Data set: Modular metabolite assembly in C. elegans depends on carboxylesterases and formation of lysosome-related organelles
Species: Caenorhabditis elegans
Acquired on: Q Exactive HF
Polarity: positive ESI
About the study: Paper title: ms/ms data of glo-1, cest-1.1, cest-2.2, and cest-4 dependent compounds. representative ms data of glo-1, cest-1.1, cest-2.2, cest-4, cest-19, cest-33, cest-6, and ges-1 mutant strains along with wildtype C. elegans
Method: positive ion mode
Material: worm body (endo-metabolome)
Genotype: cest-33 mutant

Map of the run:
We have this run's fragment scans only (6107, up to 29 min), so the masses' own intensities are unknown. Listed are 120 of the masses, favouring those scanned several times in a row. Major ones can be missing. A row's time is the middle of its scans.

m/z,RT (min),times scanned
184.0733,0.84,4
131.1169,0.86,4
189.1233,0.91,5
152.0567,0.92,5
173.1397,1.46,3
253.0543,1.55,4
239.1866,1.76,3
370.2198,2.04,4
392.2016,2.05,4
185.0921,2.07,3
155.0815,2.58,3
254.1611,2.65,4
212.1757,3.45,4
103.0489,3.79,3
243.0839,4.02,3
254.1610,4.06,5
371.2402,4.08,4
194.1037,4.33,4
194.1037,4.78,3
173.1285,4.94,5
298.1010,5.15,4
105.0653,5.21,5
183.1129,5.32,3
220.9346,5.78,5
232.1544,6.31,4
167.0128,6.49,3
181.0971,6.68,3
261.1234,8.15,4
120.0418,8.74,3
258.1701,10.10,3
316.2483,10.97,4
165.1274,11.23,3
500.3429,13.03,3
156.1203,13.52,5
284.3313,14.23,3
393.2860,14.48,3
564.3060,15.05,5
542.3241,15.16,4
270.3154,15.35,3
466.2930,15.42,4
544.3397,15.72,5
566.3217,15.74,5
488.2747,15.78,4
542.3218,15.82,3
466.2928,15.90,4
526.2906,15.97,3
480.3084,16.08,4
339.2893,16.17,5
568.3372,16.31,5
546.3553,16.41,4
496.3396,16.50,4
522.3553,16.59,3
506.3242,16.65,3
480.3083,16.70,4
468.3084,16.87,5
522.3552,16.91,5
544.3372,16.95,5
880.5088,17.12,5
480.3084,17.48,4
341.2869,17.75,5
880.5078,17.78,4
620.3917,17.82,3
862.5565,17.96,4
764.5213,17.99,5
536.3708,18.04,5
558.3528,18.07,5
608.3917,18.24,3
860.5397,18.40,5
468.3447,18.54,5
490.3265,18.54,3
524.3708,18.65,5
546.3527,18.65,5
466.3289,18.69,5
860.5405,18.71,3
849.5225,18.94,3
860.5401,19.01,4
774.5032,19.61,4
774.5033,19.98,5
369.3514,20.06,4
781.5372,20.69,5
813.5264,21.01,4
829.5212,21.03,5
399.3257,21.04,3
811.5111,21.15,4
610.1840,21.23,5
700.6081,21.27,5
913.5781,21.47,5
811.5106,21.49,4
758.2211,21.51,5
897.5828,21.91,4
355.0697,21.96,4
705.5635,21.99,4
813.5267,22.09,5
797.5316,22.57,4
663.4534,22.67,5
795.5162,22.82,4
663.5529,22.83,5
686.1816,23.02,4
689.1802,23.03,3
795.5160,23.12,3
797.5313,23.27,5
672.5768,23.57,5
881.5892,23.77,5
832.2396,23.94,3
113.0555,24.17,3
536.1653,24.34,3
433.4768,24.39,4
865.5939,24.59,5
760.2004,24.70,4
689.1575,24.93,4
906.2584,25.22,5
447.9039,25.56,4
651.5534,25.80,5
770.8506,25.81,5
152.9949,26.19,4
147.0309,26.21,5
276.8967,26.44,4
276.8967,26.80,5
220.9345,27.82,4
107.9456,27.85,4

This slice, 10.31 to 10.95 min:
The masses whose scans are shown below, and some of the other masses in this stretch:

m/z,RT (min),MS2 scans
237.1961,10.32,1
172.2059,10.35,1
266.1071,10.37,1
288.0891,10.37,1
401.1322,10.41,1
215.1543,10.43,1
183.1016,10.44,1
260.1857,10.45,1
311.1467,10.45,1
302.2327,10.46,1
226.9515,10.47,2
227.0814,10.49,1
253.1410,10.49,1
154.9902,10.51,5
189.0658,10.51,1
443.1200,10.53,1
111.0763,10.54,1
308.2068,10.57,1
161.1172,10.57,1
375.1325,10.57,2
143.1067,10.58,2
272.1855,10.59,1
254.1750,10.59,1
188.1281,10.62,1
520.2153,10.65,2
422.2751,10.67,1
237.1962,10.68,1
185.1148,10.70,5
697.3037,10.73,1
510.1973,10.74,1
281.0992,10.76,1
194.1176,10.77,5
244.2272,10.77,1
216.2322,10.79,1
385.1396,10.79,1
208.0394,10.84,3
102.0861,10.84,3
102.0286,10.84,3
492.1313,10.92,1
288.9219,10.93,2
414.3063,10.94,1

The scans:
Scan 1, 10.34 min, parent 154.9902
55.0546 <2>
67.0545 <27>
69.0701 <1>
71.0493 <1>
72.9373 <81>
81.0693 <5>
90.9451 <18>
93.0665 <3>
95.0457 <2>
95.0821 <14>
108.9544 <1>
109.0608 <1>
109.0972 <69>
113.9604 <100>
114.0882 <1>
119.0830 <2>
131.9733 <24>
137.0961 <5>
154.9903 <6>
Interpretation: Reads as iron adduct ion (FeC4H7N2O+). Estimated probability 0.96.

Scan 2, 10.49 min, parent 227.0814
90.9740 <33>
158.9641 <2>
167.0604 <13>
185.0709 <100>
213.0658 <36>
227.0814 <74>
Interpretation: Likely formula C13H10N2O2 ([M+H]+, ion C13H11N2O2+). Estimated probability 1.00.
Peaks:
m/z 167.0604 C11H7N2+
m/z 185.0709 C11H9N2O+
m/z 213.0658 C12H9N2O2+
m/z 227.0814 precursor
Possible structures for C13H10N2O2 [M+H]+ (probability):
methyl 9H-pyrido[3,4-b]indole-3-carboxylate, COC(=O)c1cc2c(cn1)[nH]c1ccccc12 (0.43)
COC(=O)c1nccc2c1[nH]c1ccccc12 (0.29)
something else (0.28)

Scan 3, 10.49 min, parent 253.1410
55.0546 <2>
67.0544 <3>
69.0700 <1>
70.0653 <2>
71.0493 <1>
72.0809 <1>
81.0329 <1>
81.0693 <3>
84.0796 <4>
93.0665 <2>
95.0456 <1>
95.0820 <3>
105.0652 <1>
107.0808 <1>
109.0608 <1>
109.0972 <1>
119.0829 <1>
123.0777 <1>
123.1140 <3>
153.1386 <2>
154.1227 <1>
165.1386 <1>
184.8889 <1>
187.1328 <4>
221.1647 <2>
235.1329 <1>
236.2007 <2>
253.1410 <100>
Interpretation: By mass alone: 107.0808 C3H11N2O2+, 105.0652 C3H9N2O2+, 81.0693 C6H9+, 81.0329 C5H5O+, 72.0809 C4H10N+.

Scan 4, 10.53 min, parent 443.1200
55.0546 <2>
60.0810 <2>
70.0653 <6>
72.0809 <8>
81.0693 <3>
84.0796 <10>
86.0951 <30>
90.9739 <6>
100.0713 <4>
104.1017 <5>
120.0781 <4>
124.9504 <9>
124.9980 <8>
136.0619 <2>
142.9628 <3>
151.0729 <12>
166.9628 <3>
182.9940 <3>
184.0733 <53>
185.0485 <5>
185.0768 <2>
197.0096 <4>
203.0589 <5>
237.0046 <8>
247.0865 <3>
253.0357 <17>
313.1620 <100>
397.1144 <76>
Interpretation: By mass alone: 72.0809 C4H10N+, 70.0653 C4H8N+.

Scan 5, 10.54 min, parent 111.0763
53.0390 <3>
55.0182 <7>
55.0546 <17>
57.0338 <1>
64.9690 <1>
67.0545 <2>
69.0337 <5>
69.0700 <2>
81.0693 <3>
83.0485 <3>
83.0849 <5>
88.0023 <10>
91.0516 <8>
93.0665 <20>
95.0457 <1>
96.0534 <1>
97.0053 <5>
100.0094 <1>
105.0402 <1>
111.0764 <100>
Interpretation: Precursor loses H2O to 93.0665.

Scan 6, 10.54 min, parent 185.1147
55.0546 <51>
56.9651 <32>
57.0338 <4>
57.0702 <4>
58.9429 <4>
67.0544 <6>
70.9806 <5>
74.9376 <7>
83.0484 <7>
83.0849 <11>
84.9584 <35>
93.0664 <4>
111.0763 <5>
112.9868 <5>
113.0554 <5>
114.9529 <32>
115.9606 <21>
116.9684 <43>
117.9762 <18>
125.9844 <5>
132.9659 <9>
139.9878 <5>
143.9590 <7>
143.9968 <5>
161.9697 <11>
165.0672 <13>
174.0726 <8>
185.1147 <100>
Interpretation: By mass alone: 83.0849 C6H11+, 83.0484 C5H7O+.

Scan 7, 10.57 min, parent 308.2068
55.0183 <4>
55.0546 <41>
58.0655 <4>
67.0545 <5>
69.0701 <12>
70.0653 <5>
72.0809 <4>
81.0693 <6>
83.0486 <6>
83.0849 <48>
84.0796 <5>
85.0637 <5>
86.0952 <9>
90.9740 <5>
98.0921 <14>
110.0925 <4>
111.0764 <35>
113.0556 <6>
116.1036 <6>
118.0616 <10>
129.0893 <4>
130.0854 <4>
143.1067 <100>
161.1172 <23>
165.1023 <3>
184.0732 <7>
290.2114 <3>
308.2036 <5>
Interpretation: Tentatively COC(=O)CCCCC(C)OC1OC(C)C(O)CC1O or a related isomer (C14H26O6, [M+NH4]+). Estimated probability 0.50.
Peaks:
m/z 55.0546 C4H7+
m/z 67.0545 C5H7+
m/z 69.0701 C5H9+
m/z 81.0693 C6H9+
m/z 83.0486 C5H7O+
m/z 83.0849 C6H11+
m/z 85.0637 C5H9O+
m/z 143.1067 C8H15O2+
m/z 161.1172 C8H17O3+
m/z 308.2036 precursor
Possible structures for C14H26O6 [M+NH4]+ (probability):
COC(=O)CCCCC(C)OC1OC(C)C(O)CC1O (0.41)
something else (0.59)

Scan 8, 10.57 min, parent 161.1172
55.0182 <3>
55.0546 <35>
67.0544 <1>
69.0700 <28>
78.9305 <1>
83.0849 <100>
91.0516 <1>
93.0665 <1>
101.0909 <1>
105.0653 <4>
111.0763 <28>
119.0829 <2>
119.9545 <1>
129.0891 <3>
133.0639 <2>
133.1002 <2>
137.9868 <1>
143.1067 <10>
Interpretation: Likely formula C8H16O3 ([M+H]+, ion C8H17O3+). Estimated probability 0.98.
Peaks:
m/z 55.0546 C4H7+
m/z 69.0700 C5H9+
m/z 83.0849 C6H11+
m/z 143.1067 C8H15O2+

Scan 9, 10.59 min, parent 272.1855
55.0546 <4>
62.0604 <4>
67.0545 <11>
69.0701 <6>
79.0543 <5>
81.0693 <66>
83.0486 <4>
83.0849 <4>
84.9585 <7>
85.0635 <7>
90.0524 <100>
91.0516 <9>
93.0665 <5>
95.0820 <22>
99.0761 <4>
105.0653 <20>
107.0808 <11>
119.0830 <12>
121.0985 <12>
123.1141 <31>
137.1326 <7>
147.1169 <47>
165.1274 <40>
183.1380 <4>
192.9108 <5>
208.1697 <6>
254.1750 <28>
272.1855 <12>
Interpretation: By mass alone: 107.0808 C3H11N2O2+, 81.0693 C6H9+, 79.0543 C6H7+.

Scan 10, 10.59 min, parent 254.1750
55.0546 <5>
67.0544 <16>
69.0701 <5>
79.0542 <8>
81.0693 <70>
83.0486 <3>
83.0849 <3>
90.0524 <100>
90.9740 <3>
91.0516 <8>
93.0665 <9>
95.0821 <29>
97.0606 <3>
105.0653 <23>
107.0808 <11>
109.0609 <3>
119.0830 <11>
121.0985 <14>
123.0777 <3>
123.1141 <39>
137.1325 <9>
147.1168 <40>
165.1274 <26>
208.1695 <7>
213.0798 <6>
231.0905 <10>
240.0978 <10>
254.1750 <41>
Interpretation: Composition C14H24NO3+; not identified further. Another ion of the same compound would help confirm this. Much of the strong signal is not assigned to this ion.

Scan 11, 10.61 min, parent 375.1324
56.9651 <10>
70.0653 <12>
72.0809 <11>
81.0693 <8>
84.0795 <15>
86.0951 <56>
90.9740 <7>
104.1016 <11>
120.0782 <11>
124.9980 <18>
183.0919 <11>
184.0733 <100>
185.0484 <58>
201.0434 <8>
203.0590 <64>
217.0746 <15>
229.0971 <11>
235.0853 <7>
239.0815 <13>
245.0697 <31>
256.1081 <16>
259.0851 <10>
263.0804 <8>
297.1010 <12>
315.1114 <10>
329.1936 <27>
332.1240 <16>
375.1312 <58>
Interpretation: Precursor loses HNCO to 332.1240. By mass alone: 81.0693 C6H9+, 72.0809 C4H10N+.

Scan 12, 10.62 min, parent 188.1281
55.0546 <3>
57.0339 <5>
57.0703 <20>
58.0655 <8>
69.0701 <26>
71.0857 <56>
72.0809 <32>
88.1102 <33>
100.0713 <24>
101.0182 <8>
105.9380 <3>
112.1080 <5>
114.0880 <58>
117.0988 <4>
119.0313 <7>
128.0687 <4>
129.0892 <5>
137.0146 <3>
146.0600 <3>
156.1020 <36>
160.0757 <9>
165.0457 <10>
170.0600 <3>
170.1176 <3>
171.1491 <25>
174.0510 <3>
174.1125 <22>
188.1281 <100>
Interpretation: Likely formula C9H17NO3 ([M+H]+, ion C9H18NO3+). Estimated probability 0.78.
Peaks:
m/z 55.0546 C4H7+
m/z 57.0339 C3H5O+
m/z 57.0703 C4H9+
m/z 58.0655 C3H8N+
m/z 69.0701 C5H9+
m/z 71.0857 C5H11+
m/z 72.0809 C4H10N+
m/z 156.1020 C8H14NO2+
m/z 170.1176 C9H16NO2+
m/z 174.1125 C8H16NO3+
m/z 188.1281 precursor

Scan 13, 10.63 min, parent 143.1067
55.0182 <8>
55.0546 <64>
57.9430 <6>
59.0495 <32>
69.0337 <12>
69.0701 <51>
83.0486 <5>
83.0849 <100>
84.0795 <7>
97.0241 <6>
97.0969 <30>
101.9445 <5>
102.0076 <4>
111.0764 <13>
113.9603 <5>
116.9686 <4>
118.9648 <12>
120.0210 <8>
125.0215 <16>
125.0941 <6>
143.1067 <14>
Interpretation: Appears at about the same time as scan 8, and the two masses fit one molecule, C8H16O3, as [M+H]+ there and [M+H-H2O]+ here. That would make the ion C8H15O2+.
Peaks:
m/z 55.0182 C3H3O+
m/z 55.0546 C4H7+
m/z 59.0495 C3H7O+
m/z 69.0337 C4H5O+
m/z 69.0701 C5H9+
m/z 83.0486 C5H7O+
m/z 83.0849 C6H11+
m/z 143.1067 precursor

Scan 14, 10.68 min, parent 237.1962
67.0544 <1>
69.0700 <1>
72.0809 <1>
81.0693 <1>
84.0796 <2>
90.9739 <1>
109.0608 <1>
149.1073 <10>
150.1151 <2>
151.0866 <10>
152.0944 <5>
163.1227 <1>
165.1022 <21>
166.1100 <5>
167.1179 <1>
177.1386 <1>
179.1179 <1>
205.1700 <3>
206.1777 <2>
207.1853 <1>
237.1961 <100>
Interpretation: Ion formula probably C14H25N2O+. Estimated probability 0.55.
Peaks:
m/z 84.0796 C5H10N+
m/z 149.1073 C9H13N2+
m/z 151.0866 C8H11N2O+
m/z 152.0944 C8H12N2O+•
m/z 165.1022 C9H13N2O+
m/z 166.1100 C9H14N2O+•
m/z 179.1179 C10H15N2O+
m/z 207.1853 C13H23N2+
m/z 237.1961 precursor

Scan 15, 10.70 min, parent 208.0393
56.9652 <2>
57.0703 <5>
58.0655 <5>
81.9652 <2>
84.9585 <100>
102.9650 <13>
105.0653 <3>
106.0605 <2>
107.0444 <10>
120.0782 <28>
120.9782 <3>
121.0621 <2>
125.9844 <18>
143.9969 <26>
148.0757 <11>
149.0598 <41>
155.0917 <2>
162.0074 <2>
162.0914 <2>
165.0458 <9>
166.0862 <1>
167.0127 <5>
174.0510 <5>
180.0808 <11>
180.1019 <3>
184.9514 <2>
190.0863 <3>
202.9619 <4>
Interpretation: Reads as inorganic or metal-containing ion. Estimated probability 0.80.

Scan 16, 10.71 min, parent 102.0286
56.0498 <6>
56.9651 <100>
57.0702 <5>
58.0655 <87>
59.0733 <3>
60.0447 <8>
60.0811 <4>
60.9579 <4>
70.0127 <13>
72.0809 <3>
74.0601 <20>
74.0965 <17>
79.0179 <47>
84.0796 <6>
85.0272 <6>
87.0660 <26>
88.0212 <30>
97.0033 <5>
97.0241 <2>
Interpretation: No confident match or formula.

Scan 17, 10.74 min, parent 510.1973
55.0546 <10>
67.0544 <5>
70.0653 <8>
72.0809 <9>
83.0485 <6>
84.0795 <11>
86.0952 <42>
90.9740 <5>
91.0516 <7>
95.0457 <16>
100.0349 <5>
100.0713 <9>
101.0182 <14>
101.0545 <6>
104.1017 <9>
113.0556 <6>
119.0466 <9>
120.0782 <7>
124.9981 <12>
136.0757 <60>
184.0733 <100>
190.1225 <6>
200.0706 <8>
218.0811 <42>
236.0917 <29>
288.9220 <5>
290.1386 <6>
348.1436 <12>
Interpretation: Precursor loses C6H10O5 to 348.1436. By mass alone: 83.0485 C5H7O+, 72.0809 C4H10N+, 70.0653 C4H8N+.

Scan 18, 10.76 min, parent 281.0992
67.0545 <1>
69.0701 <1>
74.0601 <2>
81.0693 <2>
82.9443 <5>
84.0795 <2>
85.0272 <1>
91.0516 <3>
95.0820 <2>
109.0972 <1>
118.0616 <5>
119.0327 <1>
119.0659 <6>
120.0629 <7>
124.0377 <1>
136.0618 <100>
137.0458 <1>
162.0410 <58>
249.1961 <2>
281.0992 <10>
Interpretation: Likely formula C10H12N6O4 ([M+H]+, ion C10H13N6O4+). Estimated probability 0.98.
Peaks:
m/z 136.0618 C5H6N5+
m/z 162.0410 C6H4N5O+
m/z 281.0992 precursor
Possible structures for C10H12N6O4 [M+H]+ (probability):
3-hydroxy-2-(7H-purin-6-ylcarbamoylamino)butanoic acid, CC(O)C(NC(=O)Nc1ncnc2nc[nH]c12)C(=O)O (0.38)
something else (0.62)

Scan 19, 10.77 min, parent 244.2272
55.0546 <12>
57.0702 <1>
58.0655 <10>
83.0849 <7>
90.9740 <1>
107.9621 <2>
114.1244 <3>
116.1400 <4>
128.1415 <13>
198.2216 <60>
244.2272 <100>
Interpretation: Likely formula C14H29NO2 ([M+H]+, ion C14H30NO2+). Estimated probability 0.94. Class: Carboxylic acids and derivatives.
Peaks:
m/z 55.0546 C4H7+
m/z 58.0655 C3H8N+
m/z 83.0849 C6H11+
m/z 198.2216 C13H28N+
m/z 244.2272 precursor

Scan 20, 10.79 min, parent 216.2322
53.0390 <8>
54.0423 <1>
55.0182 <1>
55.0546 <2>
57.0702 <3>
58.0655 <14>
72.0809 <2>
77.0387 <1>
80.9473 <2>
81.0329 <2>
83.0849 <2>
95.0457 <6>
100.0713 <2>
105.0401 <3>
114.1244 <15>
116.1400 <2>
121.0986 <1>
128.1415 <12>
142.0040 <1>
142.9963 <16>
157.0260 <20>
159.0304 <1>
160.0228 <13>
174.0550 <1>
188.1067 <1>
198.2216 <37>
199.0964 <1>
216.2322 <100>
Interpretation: Likely formula C13H29NO ([M+H]+, ion C13H30NO+).

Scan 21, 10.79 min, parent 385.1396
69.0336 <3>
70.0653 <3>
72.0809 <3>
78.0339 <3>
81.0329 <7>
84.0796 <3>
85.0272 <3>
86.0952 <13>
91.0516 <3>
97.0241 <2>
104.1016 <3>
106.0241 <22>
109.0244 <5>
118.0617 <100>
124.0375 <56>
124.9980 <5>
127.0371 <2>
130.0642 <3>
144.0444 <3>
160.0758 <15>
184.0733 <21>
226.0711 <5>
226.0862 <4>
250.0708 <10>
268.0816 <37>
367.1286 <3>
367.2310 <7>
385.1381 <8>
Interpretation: Tentatively O=C(OCC1OC(n2ccc3ccccc32)C(O)C(O)C1O)c1cccnc1 or a related isomer (C20H20N2O6, [M+H]+).

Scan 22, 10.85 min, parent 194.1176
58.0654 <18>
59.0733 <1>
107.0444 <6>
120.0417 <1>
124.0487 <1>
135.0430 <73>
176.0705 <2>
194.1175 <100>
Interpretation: Tentatively (4-carboxyphenyl)methyl-trimethylazanium, C[N+](C)(C)Cc1ccc(C(=O)O)cc1 (C11H16NO2, [M]+). Estimated probability 0.58.
Peaks:
m/z 58.0654 C3H8N+
m/z 135.0430 C8H7O2+
m/z 194.1175 precursor
Possible structures for C11H16NO2 [M]+ (probability):
(4-carboxyphenyl)methyl-trimethylazanium, C[N+](C)(C)Cc1ccc(C(=O)O)cc1 (0.58)
(3-carboxyphenyl)methyl-trimethylazanium, C[N+](C)(C)Cc1cccc(C(=O)O)c1 (0.06)
something else (0.36)

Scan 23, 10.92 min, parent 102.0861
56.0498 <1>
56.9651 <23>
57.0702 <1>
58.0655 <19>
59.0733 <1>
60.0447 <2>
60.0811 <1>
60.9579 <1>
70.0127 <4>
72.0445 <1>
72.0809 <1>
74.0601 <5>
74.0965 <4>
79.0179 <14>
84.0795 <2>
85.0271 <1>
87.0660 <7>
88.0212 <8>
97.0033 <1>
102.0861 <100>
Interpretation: No annotation.

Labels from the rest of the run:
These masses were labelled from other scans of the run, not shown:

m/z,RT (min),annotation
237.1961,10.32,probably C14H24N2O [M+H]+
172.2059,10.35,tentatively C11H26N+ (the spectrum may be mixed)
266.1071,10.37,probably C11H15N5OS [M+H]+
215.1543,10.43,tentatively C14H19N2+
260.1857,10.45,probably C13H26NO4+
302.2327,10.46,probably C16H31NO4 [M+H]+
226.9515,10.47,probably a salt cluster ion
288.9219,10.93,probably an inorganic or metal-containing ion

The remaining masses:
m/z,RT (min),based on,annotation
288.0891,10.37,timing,probably [M+Na]+ of the molecule that gives 266.1071 (C11H15N5OS)
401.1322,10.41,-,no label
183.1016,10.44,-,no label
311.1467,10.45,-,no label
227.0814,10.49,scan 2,probably C13H10N2O2 [M+H]+
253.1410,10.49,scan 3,no label
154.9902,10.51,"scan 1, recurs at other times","probably an iron adduct ion (perhaps background, or a peak's tail)"
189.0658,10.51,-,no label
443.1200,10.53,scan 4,no label
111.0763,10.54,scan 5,no label
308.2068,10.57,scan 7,"tentatively COC(=O)CCCCC(C)OC1OC(C)C(O)CC1O or an isomer, C14H26O6 [M+NH4]+"
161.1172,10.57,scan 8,probably C8H16O3 [M+H]+
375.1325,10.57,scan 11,no label
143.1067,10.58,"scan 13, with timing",probably [M+H-H2O]+ of the molecule that gives 161.1172 (C8H16O3)
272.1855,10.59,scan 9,no label
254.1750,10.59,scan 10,probably C14H24NO3+ (the spectrum may be mixed)
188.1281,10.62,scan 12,probably C9H17NO3 [M+H]+
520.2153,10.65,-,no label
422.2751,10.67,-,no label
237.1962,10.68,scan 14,tentatively C14H25N2O+
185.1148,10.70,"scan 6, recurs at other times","no label (perhaps background, or a peak's tail)"
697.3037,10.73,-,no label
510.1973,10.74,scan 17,no label
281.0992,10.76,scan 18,probably C10H12N6O4 [M+H]+
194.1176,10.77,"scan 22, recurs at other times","tentatively (4-carboxyphenyl)methyl-trimethylazanium, C11H16NO2 [M]+, usually a lab contaminant (perhaps background, or a peak's tail)"
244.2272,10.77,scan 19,probably C14H29NO2 [M+H]+
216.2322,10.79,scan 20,probably C13H29NO [M+H]+
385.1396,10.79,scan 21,"tentatively O=C(OCC1OC(n2ccc3ccccc32)C(O)C(O)C1O)c1cccnc1 or an isomer, C20H20N2O6 [M+H]+"
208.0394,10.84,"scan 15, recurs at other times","probably an inorganic or metal-containing ion (perhaps background, or a peak's tail)"
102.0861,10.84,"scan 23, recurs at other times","no label (perhaps background, or a peak's tail)"
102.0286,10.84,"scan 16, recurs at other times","no label (perhaps background, or a peak's tail)"
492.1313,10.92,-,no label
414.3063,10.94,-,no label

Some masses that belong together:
- At 10.37 min, 2 masses probably come from one molecule, C11H15N5OS: 266.1071 [M+H]+ and 288.0891 [M+Na]+.
- At 10.57 min, 2 masses probably come from one molecule, C8H16O3: 161.1172 [M+H]+ and 143.1067 [M+H-H2O]+.